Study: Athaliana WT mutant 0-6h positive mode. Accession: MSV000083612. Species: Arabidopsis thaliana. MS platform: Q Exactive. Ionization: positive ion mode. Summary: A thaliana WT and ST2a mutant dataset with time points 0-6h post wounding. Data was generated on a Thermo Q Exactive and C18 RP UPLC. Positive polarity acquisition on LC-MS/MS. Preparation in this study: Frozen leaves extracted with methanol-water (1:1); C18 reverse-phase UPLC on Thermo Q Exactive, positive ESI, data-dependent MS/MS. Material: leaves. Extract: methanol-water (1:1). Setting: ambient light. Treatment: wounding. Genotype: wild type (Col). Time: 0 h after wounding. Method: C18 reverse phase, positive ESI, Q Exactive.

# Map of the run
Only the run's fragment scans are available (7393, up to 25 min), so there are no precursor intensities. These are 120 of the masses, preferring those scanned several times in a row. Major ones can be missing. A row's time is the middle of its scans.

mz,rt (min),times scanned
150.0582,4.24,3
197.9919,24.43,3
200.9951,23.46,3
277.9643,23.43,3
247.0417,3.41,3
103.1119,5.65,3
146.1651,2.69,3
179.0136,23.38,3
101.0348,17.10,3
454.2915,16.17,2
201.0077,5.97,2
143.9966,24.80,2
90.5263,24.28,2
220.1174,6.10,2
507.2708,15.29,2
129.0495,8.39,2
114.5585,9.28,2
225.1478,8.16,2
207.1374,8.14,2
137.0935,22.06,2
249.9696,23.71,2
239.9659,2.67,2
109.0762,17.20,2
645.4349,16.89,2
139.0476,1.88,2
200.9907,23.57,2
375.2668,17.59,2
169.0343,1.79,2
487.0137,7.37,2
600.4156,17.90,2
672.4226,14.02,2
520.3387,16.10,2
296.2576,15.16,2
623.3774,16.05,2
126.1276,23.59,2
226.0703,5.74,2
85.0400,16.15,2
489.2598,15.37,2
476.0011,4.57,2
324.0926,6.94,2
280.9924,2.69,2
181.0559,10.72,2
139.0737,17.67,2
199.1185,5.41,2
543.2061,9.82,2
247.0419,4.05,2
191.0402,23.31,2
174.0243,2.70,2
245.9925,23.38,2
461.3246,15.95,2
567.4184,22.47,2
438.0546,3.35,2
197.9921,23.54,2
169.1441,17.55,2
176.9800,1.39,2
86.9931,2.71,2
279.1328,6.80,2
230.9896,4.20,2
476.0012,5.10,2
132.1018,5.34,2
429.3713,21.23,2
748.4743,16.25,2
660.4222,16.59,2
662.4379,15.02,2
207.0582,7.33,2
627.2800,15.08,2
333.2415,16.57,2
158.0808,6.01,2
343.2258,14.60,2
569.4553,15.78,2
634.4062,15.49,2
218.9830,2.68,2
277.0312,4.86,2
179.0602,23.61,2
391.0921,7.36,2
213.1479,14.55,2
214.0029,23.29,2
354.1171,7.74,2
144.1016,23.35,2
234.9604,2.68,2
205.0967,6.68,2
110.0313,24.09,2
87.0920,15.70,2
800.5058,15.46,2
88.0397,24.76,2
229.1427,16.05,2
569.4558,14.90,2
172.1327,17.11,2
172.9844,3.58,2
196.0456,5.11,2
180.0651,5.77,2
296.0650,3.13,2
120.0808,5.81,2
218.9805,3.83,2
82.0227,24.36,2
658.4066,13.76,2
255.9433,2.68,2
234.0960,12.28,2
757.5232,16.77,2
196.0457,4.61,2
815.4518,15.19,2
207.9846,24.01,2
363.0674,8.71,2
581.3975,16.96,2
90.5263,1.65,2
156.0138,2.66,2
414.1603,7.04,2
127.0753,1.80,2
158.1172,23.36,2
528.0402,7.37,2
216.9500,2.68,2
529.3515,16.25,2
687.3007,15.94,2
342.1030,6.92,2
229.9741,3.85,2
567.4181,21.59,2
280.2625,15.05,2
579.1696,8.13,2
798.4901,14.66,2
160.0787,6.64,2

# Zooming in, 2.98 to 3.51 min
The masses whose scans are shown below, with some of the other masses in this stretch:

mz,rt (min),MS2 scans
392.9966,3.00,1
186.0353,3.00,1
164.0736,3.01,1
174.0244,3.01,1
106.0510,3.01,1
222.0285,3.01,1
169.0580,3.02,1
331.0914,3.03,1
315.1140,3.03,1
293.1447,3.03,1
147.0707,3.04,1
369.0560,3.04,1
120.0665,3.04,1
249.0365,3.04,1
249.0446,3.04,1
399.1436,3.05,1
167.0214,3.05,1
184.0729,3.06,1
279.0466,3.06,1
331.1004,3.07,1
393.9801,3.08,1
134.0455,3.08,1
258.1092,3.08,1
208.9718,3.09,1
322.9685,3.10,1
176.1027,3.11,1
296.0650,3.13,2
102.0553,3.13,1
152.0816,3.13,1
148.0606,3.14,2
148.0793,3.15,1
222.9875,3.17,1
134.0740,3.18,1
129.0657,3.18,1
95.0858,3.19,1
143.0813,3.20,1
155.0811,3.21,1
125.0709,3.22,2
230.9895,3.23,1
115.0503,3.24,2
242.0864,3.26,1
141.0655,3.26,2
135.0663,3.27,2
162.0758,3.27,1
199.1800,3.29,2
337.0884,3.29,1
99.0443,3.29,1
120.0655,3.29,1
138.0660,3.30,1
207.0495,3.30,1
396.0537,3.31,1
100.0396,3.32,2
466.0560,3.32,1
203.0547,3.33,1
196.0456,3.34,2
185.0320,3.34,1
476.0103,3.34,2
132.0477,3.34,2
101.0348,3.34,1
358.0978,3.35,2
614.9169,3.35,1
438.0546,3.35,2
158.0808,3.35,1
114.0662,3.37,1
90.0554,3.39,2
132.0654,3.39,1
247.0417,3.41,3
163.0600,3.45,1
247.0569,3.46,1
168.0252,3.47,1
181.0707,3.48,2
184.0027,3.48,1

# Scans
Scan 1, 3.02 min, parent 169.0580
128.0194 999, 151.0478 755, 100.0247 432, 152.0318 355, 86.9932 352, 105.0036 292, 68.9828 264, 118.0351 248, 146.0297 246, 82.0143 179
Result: Tentatively Glutamine, NC(=O)CCC(N)C(=O)O or a related isomer (C5H10N2O3, [M+Na]+).
Ranked candidates for C5H10N2O3 [M+Na]+:
Glutamine, NC(=O)CCC(N)C(=O)O: 0.23
Isoglutamine, NC(=O)C(N)CCC(=O)O: 0.04
not listed: 0.73
Annotated peaks:
151.0478 C5H8N2NaO2+ loss of H2O
152.0318 C5H7NNaO3+ loss of NH3

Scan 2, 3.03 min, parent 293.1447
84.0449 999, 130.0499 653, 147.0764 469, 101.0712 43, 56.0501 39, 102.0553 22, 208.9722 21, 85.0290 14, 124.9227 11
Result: Comes out with scan 1, and together they fit one molecule, C5H10N2O3, as [M+Na]+ there and [2M+H]+ here. The ion is then C10H21N4O6+.
Annotated peaks:
84.0449 C4H6NO+
101.0712 C4H9N2O+ loss of C6H12N2O5
130.0499 C5H8NO3+ loss of C5H13N3O3
147.0764 C5H11N2O3+ loss of C5H10N2O3

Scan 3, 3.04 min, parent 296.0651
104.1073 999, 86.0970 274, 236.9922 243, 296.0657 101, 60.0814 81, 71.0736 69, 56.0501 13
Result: Glycero-3-phosphocholine, C[N+](C)(C)CCOP(=O)([O-])OCC(O)CO or a close isomer (C8H20NO6P, [M+K]+). Class: Glycerophospholipids.
Ranked candidates for C8H20NO6P [M+K]+:
Glycero-3-phosphocholine, C[N+](C)(C)CCOP(=O)([O-])OCC(O)CO: 0.47
not listed: 0.53
Annotated peaks:
60.0814 C3H10N+
86.0970 C5H12N+
104.1073 C5H14NO+ loss of C3H6KO5P
236.9922 C5H11KO6P+ loss of C3H9N
296.0657 C8H20KNO6P+ (precursor)

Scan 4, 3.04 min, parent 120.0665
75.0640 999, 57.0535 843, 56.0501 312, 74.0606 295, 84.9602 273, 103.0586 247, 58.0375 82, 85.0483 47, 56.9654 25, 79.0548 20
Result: Neutral losses: CH2O2 to 74.0606, CH2O2 + H2O to 56.0501. By mass alone: 74.0606 C3H8NO+, 56.0501 C3H6N+.

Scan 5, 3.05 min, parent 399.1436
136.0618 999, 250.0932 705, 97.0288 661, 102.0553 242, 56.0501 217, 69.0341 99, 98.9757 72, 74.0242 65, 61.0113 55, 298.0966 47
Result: Level 2: S-adenosyl-L-methionine | C15H22N6O5S | [M+H]+ | C[S+](CCC(N)C(=O)[O-])CC1OC(n2cnc3c(N)ncnc32)C(O)C1O. Class: Nucleosides, nucleotides, and analogues / 5-deoxyribonucleosides.
Annotated peaks:
56.0501 C3H6N+
61.0113 C2H5S+
69.0341 C4H5O+
74.0242 C2H4NO2+
97.0288 C5H5O2+
102.0553 C4H8NO2+
298.0966 C11H16N5O3S+ loss of C4H7NO2

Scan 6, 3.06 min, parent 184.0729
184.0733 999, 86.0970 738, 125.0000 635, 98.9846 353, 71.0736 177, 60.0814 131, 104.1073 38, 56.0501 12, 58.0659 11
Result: The ion is C5H15NO4P+.
Annotated peaks:
60.0814 C3H10N+ loss of C2H5O4P
86.0970 C5H12N+ loss of H3PO4
98.9846 H4O4P+ loss of C5H11N
104.1073 C5H14NO+ loss of HPO3
125.0000 C2H6O4P+ loss of C3H9N
184.0733 C5H15NO4P+ (precursor)

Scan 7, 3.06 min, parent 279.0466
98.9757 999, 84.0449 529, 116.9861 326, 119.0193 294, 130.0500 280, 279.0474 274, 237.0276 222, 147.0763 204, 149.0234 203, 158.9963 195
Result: No annotation.

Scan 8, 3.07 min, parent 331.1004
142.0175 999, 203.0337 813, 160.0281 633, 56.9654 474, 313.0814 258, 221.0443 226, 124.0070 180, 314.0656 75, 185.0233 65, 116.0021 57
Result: The ion is C10H20KN4O6+. This ion alone may not settle the call.
Annotated peaks:
160.0281 C6H7KN3+
185.0233 C7H6KN4+
203.0337 C7H8KN4O+
221.0443 C7H10KN4O2+

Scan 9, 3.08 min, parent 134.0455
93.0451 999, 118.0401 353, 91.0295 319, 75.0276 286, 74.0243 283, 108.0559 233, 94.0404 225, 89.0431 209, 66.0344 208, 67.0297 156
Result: Neutral losses: C2H4O2 to 74.0243. By mass alone: 91.0295 C5H3N2+, 74.0243 C2H4NO2+, 67.0297 C3H3N2+, 66.0344 C4H4N+.

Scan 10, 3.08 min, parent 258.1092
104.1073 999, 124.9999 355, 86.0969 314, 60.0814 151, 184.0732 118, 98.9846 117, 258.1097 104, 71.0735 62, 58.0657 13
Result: Elutes with scan 3, and the two masses fit one molecule, C8H20NO6P, as [M+K]+ there and [M+H]+ here. C8H20NO6P, seen as [M+H]+. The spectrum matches Glycero-3-phosphocholine, O(CC(O)CO)P(=O)([O-])OCC[N+](C)(C)C (MSI level 2). Class: Lipids and lipid-like molecules / Glycerophospholipids.
Annotated peaks:
58.0657 C3H8N+
60.0814 C3H10N+ loss of C5H11O6P
86.0969 C5H12N+ loss of C3H9O6P
98.9846 H4O4P+ loss of C8H17NO2
104.1073 C5H14NO+ loss of C3H7O5P
124.9999 C2H6O4P+ loss of C6H15NO2
184.0732 C5H15NO4P+ loss of C3H6O2
258.1097 C8H21NO6P+ (precursor)

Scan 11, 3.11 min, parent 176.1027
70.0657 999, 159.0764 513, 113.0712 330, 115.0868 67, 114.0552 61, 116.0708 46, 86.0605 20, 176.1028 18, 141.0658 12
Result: [M+H]+ of Citrulline (C6H13N3O3); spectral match. NC(=O)NCCCC(N)C(=O)O No standard was run, so an isomer is possible. Compound class: Organic acids and derivatives / Carboxylic acids and derivatives.
Annotated peaks:
70.0657 C4H8N+ loss of C2H6N2O3
113.0712 C5H9N2O+ loss of CH5NO2
114.0552 C5H8NO2+ loss of CH6N2O
115.0868 C5H11N2O+ loss of CH3NO2
116.0708 C5H10NO2+ loss of CH4N2O
159.0764 C6H11N2O3+ loss of NH3
176.1028 C6H14N3O3+ (precursor)

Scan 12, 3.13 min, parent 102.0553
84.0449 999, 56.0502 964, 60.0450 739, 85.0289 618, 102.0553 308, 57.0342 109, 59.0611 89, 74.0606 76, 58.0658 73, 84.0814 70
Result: The ion is C4H8NO2+.
Annotated peaks:
56.0502 C3H6N+ loss of CH2O2
57.0342 C3H5O+ loss of CH3NO
58.0658 C3H8N+ loss of CO2
60.0450 C2H6NO+ loss of C2H2O
74.0606 C3H8NO+ loss of CO
84.0449 C4H6NO+ loss of H2O
85.0289 C4H5O2+ loss of NH3
102.0553 C4H8NO2+ (precursor)

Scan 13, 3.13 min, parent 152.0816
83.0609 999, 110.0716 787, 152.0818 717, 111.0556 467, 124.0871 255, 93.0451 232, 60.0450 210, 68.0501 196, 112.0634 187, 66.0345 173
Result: The ion is C7H10N3O+.
Annotated peaks:
60.0450 C2H6NO+ loss of C5H4N2
66.0345 C4H4N+ loss of C3H6N2O
68.0501 C4H6N+ loss of C3H4N2O
83.0609 C4H7N2+ loss of C3H3NO
93.0451 C5H5N2+ loss of C2H5NO
110.0716 C5H8N3+ loss of C2H2O
111.0556 C5H7N2O+ loss of C2H3N
124.0871 C6H10N3+ loss of CO
152.0818 C7H10N3O+ (precursor)

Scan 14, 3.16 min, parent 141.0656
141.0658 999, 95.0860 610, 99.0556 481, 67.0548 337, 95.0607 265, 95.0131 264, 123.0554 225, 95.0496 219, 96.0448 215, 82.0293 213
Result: The ion is C6H9N2O2+.
Annotated peaks:
67.0548 C5H7+ loss of CH2N2O2
82.0293 C4H4NO+ loss of C2H5NO
95.0131 C5H3O2+ loss of CH6N2
95.0607 C5H7N2+ loss of CH2O2
96.0448 C5H6NO+ loss of CH3NO
99.0556 C4H7N2O+ loss of C2H2O
123.0554 C6H7N2O+ loss of H2O
141.0658 C6H9N2O2+ (precursor)

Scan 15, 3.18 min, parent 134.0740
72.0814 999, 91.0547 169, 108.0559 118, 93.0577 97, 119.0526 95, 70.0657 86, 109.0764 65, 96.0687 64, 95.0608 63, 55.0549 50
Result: By mass alone: 91.0547 C7H7+, 72.0814 C4H10N+, 70.0657 C4H8N+, 55.0549 C4H7+.

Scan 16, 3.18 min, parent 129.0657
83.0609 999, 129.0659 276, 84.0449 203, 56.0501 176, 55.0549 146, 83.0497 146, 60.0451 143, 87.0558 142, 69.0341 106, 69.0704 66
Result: C5H9N2O2+; most likely C5H8N2O2 as [M+H]+. No structure assigned.
Annotated peaks:
55.0549 C4H7+ loss of CH2N2O2
56.0501 C3H6N+ loss of C2H3NO2
60.0451 C2H6NO+ loss of C3H3NO
69.0341 C4H5O+ loss of CH4N2O
83.0609 C4H7N2+ loss of CH2O2
84.0449 C4H6NO+ loss of CH3NO
87.0558 C3H7N2O+ loss of C2H2O
129.0659 C5H9N2O2+ (precursor)

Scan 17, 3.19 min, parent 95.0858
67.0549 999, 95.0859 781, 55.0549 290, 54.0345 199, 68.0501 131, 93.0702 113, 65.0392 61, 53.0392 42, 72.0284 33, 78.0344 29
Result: The ion is C7H11+.
Annotated peaks:
53.0392 C4H5+ loss of C3H6
55.0549 C4H7+ loss of C3H4
65.0392 C5H5+ loss of C2H6
67.0549 C5H7+ loss of C2H4
95.0859 C7H11+ (precursor)

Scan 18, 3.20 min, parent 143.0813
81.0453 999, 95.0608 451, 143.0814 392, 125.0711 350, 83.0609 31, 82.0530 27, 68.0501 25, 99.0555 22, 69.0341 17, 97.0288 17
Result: C6H11N2O2+; most likely C6H10N2O2 as [M+H]+. No structure assigned.
Annotated peaks:
81.0453 C4H5N2+ loss of C2H6O2
95.0608 C5H7N2+ loss of CH4O2
125.0711 C6H9N2O+ loss of H2O
143.0814 C6H11N2O2+ (precursor)

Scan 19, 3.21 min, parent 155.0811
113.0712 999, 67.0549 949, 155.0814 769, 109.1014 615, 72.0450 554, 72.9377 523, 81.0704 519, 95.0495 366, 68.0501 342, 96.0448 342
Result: The ion is C7H11N2O2+.
Annotated peaks:
67.0549 C5H7+ loss of C2H4N2O2
68.0501 C4H6N+ loss of C3H5NO2
72.0450 C3H6NO+ loss of C4H5NO
81.0704 C6H9+ loss of CH2N2O2
95.0495 C6H7O+ loss of CH4N2O
96.0448 C5H6NO+ loss of C2H5NO
113.0712 C5H9N2O+ loss of C2H2O
155.0814 C7H11N2O2+ (precursor)

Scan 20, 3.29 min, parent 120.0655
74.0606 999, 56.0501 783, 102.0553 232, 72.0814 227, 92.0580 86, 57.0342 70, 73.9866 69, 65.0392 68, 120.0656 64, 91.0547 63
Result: C4H10NO3+; most likely C4H9NO3 as [M+H]+. No structure assigned. Class: Carboxylic acids and derivatives.
Annotated peaks:
56.0501 C3H6N+ loss of CH2O2 + H2O
57.0342 C3H5O+ loss of CH5NO2
74.0606 C3H8NO+ loss of CH2O2
102.0553 C4H8NO2+ loss of H2O
120.0656 C4H10NO3+ (precursor)

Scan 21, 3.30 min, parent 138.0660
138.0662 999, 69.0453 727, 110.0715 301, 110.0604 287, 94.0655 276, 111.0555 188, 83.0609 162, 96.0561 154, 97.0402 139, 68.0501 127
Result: The ion is C6H8N3O+.
Annotated peaks:
68.0501 C4H6N+ loss of C2H2N2O
69.0453 C3H5N2+ loss of C3H3NO
83.0609 C4H7N2+ loss of C2HNO
96.0561 C4H6N3+ loss of C2H2O
97.0402 C4H5N2O+ loss of C2H3N
110.0715 C5H8N3+ loss of CO
111.0555 C5H7N2O+ loss of HCN
138.0662 C6H8N3O+ (precursor)

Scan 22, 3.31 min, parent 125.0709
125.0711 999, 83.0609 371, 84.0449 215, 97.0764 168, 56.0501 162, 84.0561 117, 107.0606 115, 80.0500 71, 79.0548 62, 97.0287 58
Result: The ion is C6H9N2O+.
Annotated peaks:
56.0501 C3H6N+ loss of C3H3NO
80.0500 C5H6N+ loss of CH3NO
83.0609 C4H7N2+ loss of C2H2O
84.0449 C4H6NO+ loss of C2H3N
97.0764 C5H9N2+ loss of CO
107.0606 C6H7N2+ loss of H2O
125.0711 C6H9N2O+ (precursor)

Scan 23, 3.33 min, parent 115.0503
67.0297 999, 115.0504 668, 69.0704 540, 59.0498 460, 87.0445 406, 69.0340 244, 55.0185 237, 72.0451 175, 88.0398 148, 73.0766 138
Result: C4H7N2O2+; most likely C4H6N2O2 as [M+H]+. No structure assigned.
Annotated peaks:
55.0185 C3H3O+ loss of CH4N2O
59.0498 C3H7O+ loss of CN2O
67.0297 C3H3N2+ loss of CH4O2
72.0451 C3H6NO+ loss of HNCO
88.0398 C3H6NO2+ loss of HCN
115.0504 C4H7N2O2+ (precursor)

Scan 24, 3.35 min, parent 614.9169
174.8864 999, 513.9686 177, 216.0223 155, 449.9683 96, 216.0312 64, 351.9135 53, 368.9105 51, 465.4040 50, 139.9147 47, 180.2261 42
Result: Likely inorganic or metal-containing ion.

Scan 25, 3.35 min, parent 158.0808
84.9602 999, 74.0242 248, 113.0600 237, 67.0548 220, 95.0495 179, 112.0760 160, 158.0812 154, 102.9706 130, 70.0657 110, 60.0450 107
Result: The ion is C7H12NO3+.
Annotated peaks:
60.0450 C2H6NO+ loss of C5H6O2
67.0548 C5H7+ loss of C2H5NO3
70.0657 C4H8N+ loss of C3H4O3
74.0242 C2H4NO2+ loss of C5H8O
95.0495 C6H7O+ loss of CH5NO2
112.0760 C6H10NO+ loss of CH2O2
113.0600 C6H9O2+ loss of CH3NO
158.0812 C7H12NO3+ (precursor)

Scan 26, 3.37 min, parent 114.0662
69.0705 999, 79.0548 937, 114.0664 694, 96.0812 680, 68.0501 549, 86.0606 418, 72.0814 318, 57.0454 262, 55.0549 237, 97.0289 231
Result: C4H8N3O+; most likely C4H7N3O as [M+H]+. No structure assigned.

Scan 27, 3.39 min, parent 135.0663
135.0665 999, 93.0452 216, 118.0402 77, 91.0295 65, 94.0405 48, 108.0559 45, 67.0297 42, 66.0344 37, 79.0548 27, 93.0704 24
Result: The ion is C6H7N4+. Class: Diazines.
Annotated peaks:
66.0344 C4H4N+ loss of C2H3N3
67.0297 C3H3N2+ loss of C3H4N2
91.0295 C5H3N2+ loss of CH4N2
93.0452 C5H5N2+ loss of CH2N2
94.0405 C4H4N3+ loss of C2H3N
108.0559 C5H6N3+ loss of HCN
118.0402 C6H4N3+ loss of NH3
135.0665 C6H7N4+ (precursor)

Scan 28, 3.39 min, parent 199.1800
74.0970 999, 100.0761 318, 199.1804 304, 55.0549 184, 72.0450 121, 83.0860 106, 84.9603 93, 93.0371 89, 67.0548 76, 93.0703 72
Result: C11H23N2O+; most likely C11H22N2O as [M+H]+. No structure assigned.
Ranked candidates for C11H22N2O [M+H]+:
3-cyclohexyl-1,1-diethylurea, CCN(CC)C(=O)NC1CCCCC1: 0.22
3-(cyclopentylmethyl)-1,1-diethylurea, CCN(CC)C(=O)NCC1CCCC1: 0.04
not listed: 0.74
Annotated peaks:
55.0549 C4H7+ loss of C7H16N2O
67.0548 C5H7+ loss of C6H16N2O
72.0450 C3H6NO+ loss of C8H17N
74.0970 C4H12N+ loss of C7H11NO
83.0860 C6H11+ loss of C5H12N2O
93.0703 C7H9+
100.0761 C5H10NO+ loss of C6H13N
199.1804 C11H23N2O+ (precursor)

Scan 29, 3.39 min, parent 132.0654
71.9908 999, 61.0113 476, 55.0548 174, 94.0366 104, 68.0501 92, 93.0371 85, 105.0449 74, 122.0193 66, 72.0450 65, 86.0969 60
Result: Best ion formula, uncertain: C5H10NO3+.

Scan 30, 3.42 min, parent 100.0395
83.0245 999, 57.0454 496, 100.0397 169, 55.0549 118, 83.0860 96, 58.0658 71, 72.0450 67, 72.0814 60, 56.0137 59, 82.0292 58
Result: Best ion formula, uncertain: C4H6NO2+. The call may need more than this one scan. Some main peaks are unassigned, so the spectrum may be mixed.

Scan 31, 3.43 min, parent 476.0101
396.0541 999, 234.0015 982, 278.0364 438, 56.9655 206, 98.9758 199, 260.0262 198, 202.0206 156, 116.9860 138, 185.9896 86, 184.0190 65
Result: Best ion formula, uncertain: C12H23KNO10S3+. Class: Organooxygen compounds.
Annotated peaks:
98.9758 H3O4S+
184.0190 C6H11KNOS+
234.0015 C5H9KNO7+
260.0262 C6H14NO6S2+
278.0364 C6H16NO7S2+ loss of C6H7KO3S

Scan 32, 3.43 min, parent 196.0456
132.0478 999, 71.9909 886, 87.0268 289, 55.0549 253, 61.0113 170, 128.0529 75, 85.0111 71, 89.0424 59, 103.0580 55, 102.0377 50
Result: C6H14NO2S2+; most likely C6H13NO2S2 as [M+H]+. No structure assigned.
Annotated peaks:
55.0549 C4H7+ loss of C2H7NO2S2
61.0113 C2H5S+ loss of C4H9NO2S
71.9909 C2H2NS+
85.0111 C4H5S+
87.0268 C4H7S+ loss of C2H7NO2S
89.0424 C4H9S+ loss of C2H5NO2S
102.0377 C4H8NS+ loss of C2H6O2S
103.0580 C5H11S+ loss of CH3NO2S
128.0529 C6H10NS+
132.0478 C5H10NOS+ loss of CH4OS

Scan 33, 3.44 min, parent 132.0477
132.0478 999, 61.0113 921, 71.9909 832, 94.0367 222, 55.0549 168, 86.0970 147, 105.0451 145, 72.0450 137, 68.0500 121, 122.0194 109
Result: By mass alone: 72.0450 C3H6NO+, 68.0500 C4H6N+, 55.0549 C4H7+. Ranked ion formulas (unconfirmed): C5H10NOS+ 0.36.

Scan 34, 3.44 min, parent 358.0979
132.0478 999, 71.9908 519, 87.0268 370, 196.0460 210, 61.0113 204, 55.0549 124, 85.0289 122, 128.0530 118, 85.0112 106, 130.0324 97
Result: Tentatively CS(=O)CCCCC(=NO)SC1OC(CO)C(O)C(O)C1O or a related isomer (C12H23NO7S2, [M+H]+). Class: Organooxygen compounds.
Ranked candidates for C12H23NO7S2 [M+H]+:
CS(=O)CCCCC(=NO)SC1OC(CO)C(O)C(O)C1O: 0.41
not listed: 0.59
Annotated peaks:
55.0549 C4H7+
61.0113 C2H5S+
71.9908 C2H2NS+
85.0112 C4H5S+
85.0289 C4H5O2+
87.0268 C4H7S+
128.0530 C6H10NS+
130.0324 C5H8NOS+
132.0478 C5H10NOS+

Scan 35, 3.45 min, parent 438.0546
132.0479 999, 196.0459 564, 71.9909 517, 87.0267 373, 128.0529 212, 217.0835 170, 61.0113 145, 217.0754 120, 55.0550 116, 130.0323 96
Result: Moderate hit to Glucoraphanin, CS(=O)CCCCC(=NOS(=O)(=O)O)SC1OC(CO)C(O)C(O)C1O; C12H23NO10S3 as [M+H]+. The formula is firmer than the structure. (Organic oxygen compounds > Organooxygen compounds).
Annotated peaks:
55.0550 C4H7+
61.0113 C2H5S+
71.9909 C2H2NS+
87.0267 C4H7S+
128.0529 C6H10NS+
130.0323 C5H8NOS+
132.0479 C5H10NOS+

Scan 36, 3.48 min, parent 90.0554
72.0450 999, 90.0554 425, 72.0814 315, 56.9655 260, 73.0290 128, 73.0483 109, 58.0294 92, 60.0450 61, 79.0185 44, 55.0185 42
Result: C3H8NO2+; most likely C3H7NO2 as [M+H]+. No structure assigned.
Ranked candidates for C3H7NO2 [M+H]+:
Alanine, CC(N)C(=O)O: 0.08
1-amino-1-hydroxypropan-2-one, CC(=O)C(N)O: 0.06
Lactamide, CC(O)C(N)=O: 0.03
not listed: 0.83
Annotated peaks:
55.0185 C3H3O+ loss of H2O + NH3
58.0294 C2H4NO+ loss of CH4O
60.0450 C2H6NO+ loss of CH2O
72.0450 C3H6NO+ loss of H2O
73.0290 C3H5O2+ loss of NH3
90.0554 C3H8NO2+ (precursor)

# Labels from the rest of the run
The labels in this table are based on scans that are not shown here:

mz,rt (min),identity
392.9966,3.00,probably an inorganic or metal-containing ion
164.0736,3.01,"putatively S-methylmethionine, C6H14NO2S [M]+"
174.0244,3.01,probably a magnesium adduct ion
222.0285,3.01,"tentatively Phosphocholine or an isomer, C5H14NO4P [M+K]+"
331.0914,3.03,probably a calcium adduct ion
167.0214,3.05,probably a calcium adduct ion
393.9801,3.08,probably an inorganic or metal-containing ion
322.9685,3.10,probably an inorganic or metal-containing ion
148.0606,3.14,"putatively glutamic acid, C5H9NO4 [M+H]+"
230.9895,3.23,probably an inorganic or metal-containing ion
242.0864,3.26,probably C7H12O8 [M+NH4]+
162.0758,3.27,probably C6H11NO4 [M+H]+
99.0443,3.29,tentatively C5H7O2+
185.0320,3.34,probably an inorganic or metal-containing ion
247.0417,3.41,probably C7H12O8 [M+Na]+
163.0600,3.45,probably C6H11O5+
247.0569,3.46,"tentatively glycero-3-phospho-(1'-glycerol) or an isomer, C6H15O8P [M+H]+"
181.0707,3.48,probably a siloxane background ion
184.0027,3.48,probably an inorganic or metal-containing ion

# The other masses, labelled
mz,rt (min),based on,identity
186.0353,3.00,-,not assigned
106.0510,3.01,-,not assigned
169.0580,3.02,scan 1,"tentatively Glutamine or an isomer, C5H10N2O3 [M+Na]+"
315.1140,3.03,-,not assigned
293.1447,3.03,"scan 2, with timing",probably [2M+H]+ of the molecule that gives 169.0580 (tentatively Glutamine or an isomer)
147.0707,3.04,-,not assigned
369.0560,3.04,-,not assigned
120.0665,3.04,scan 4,not assigned
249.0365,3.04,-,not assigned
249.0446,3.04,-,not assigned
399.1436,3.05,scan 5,"putatively S-adenosyl-L-methionine, C15H22N6O5S [M+H]+"
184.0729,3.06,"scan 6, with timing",probably [M+H]+ of the molecule that gives 222.0285 (tentatively Phosphocholine or an isomer)
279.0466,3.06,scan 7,not assigned
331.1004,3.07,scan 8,probably C10H20KN4O6+
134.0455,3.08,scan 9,not assigned
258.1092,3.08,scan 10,"putatively Glycero-3-phosphocholine, C8H20NO6P [M+H]+"
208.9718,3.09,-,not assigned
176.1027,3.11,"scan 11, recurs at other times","putatively Citrulline, C6H13N3O3 [M+H]+ (perhaps background, or a peak's tail)"
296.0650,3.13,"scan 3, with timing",probably [M+K]+ of the molecule that gives 258.1092 (putatively Glycero-3-phosphocholine)
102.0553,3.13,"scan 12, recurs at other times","C4H8NO2+ (perhaps background, or a peak's tail)"
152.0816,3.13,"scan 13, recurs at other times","C7H10N3O+ (perhaps background, or a peak's tail)"
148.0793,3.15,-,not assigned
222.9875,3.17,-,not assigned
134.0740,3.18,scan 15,not assigned
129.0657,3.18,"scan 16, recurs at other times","probably C5H8N2O2 [M+H]+ (perhaps background, or a peak's tail)"
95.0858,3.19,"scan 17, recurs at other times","C7H11+ (perhaps background, or a peak's tail)"
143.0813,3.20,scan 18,probably C6H10N2O2 [M+H]+
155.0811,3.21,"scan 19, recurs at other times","C7H11N2O2+ (perhaps background, or a peak's tail)"
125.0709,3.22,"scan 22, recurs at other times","C6H9N2O+ (perhaps background, or a peak's tail)"
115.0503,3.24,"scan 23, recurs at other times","probably C4H6N2O2 [M+H]+ (perhaps background, or a peak's tail)"
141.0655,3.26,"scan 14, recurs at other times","C6H9N2O2+ (perhaps background, or a peak's tail)"
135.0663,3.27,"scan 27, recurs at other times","C6H7N4+ (perhaps background, or a peak's tail)"
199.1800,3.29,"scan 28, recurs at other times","probably C11H22N2O [M+H]+ (perhaps background, or a peak's tail)"
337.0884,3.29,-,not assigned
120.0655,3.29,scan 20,probably C4H9NO3 [M+H]+
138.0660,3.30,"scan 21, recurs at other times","C6H8N3O+ (perhaps background, or a peak's tail)"
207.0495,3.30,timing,probably [M+H-H2O]+ of the molecule that gives 242.0864 (C7H12O8)
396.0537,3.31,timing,probably [M+K]+ of the molecule that gives 358.0978 (tentatively CS(=O)CCCCC(=NO)SC1OC(CO)C(O)C(O)C1O or an isomer)
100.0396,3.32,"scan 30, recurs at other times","tentatively C4H6NO2+ (the spectrum may be mixed) (perhaps background, or a peak's tail)"
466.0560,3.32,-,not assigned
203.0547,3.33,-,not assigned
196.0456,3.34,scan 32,probably C6H13NO2S2 [M+H]+
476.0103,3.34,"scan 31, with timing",probably [M+K]+ of the molecule that gives 438.0546 (tentatively Glucoraphanin or an isomer)
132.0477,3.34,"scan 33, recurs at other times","not assigned (perhaps background, or a peak's tail)"
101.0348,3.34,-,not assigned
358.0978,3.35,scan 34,"tentatively CS(=O)CCCCC(=NO)SC1OC(CO)C(O)C(O)C1O or an isomer, C12H23NO7S2 [M+H]+"
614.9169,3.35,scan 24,probably an inorganic or metal-containing ion
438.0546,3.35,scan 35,"tentatively Glucoraphanin or an isomer, C12H23NO10S3 [M+H]+"
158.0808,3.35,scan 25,C7H12NO3+
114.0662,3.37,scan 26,probably C4H7N3O [M+H]+
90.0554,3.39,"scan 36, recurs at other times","probably C3H7NO2 [M+H]+ (perhaps background, or a peak's tail)"
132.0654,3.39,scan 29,tentatively C5H10NO3+
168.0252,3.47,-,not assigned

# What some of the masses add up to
- At 3.01 min, 2 masses probably come from one molecule, tentatively Phosphocholine or an isomer (C5H14NO4P): 222.0285 [M+K]+ and 184.0729 [M+H]+.
- At 3.02 min, 2 masses probably come from one molecule, tentatively Glutamine or an isomer (C5H10N2O3): 169.0580 [M+Na]+ and 293.1447 [2M+H]+.
- At 3.08 min, 2 masses probably come from one molecule, putatively Glycero-3-phosphocholine (C8H20NO6P): 258.1092 [M+H]+ and 296.0650 [M+K]+.
- At 3.26 min, 2 masses probably come from one molecule, C7H12O8: 242.0864 [M+NH4]+ and 207.0495 [M+H-H2O]+.
- At 3.35 min, 2 masses probably come from one molecule, tentatively CS(=O)CCCCC(=NO)SC1OC(CO)C(O)C(O)C1O or an isomer (C12H23NO7S2): 358.0978 [M+H]+ and 396.0537 [M+K]+.
- At 3.35 min, 2 masses probably come from one molecule, tentatively Glucoraphanin or an isomer (C12H23NO10S3): 438.0546 [M+H]+ and 476.0103 [M+K]+.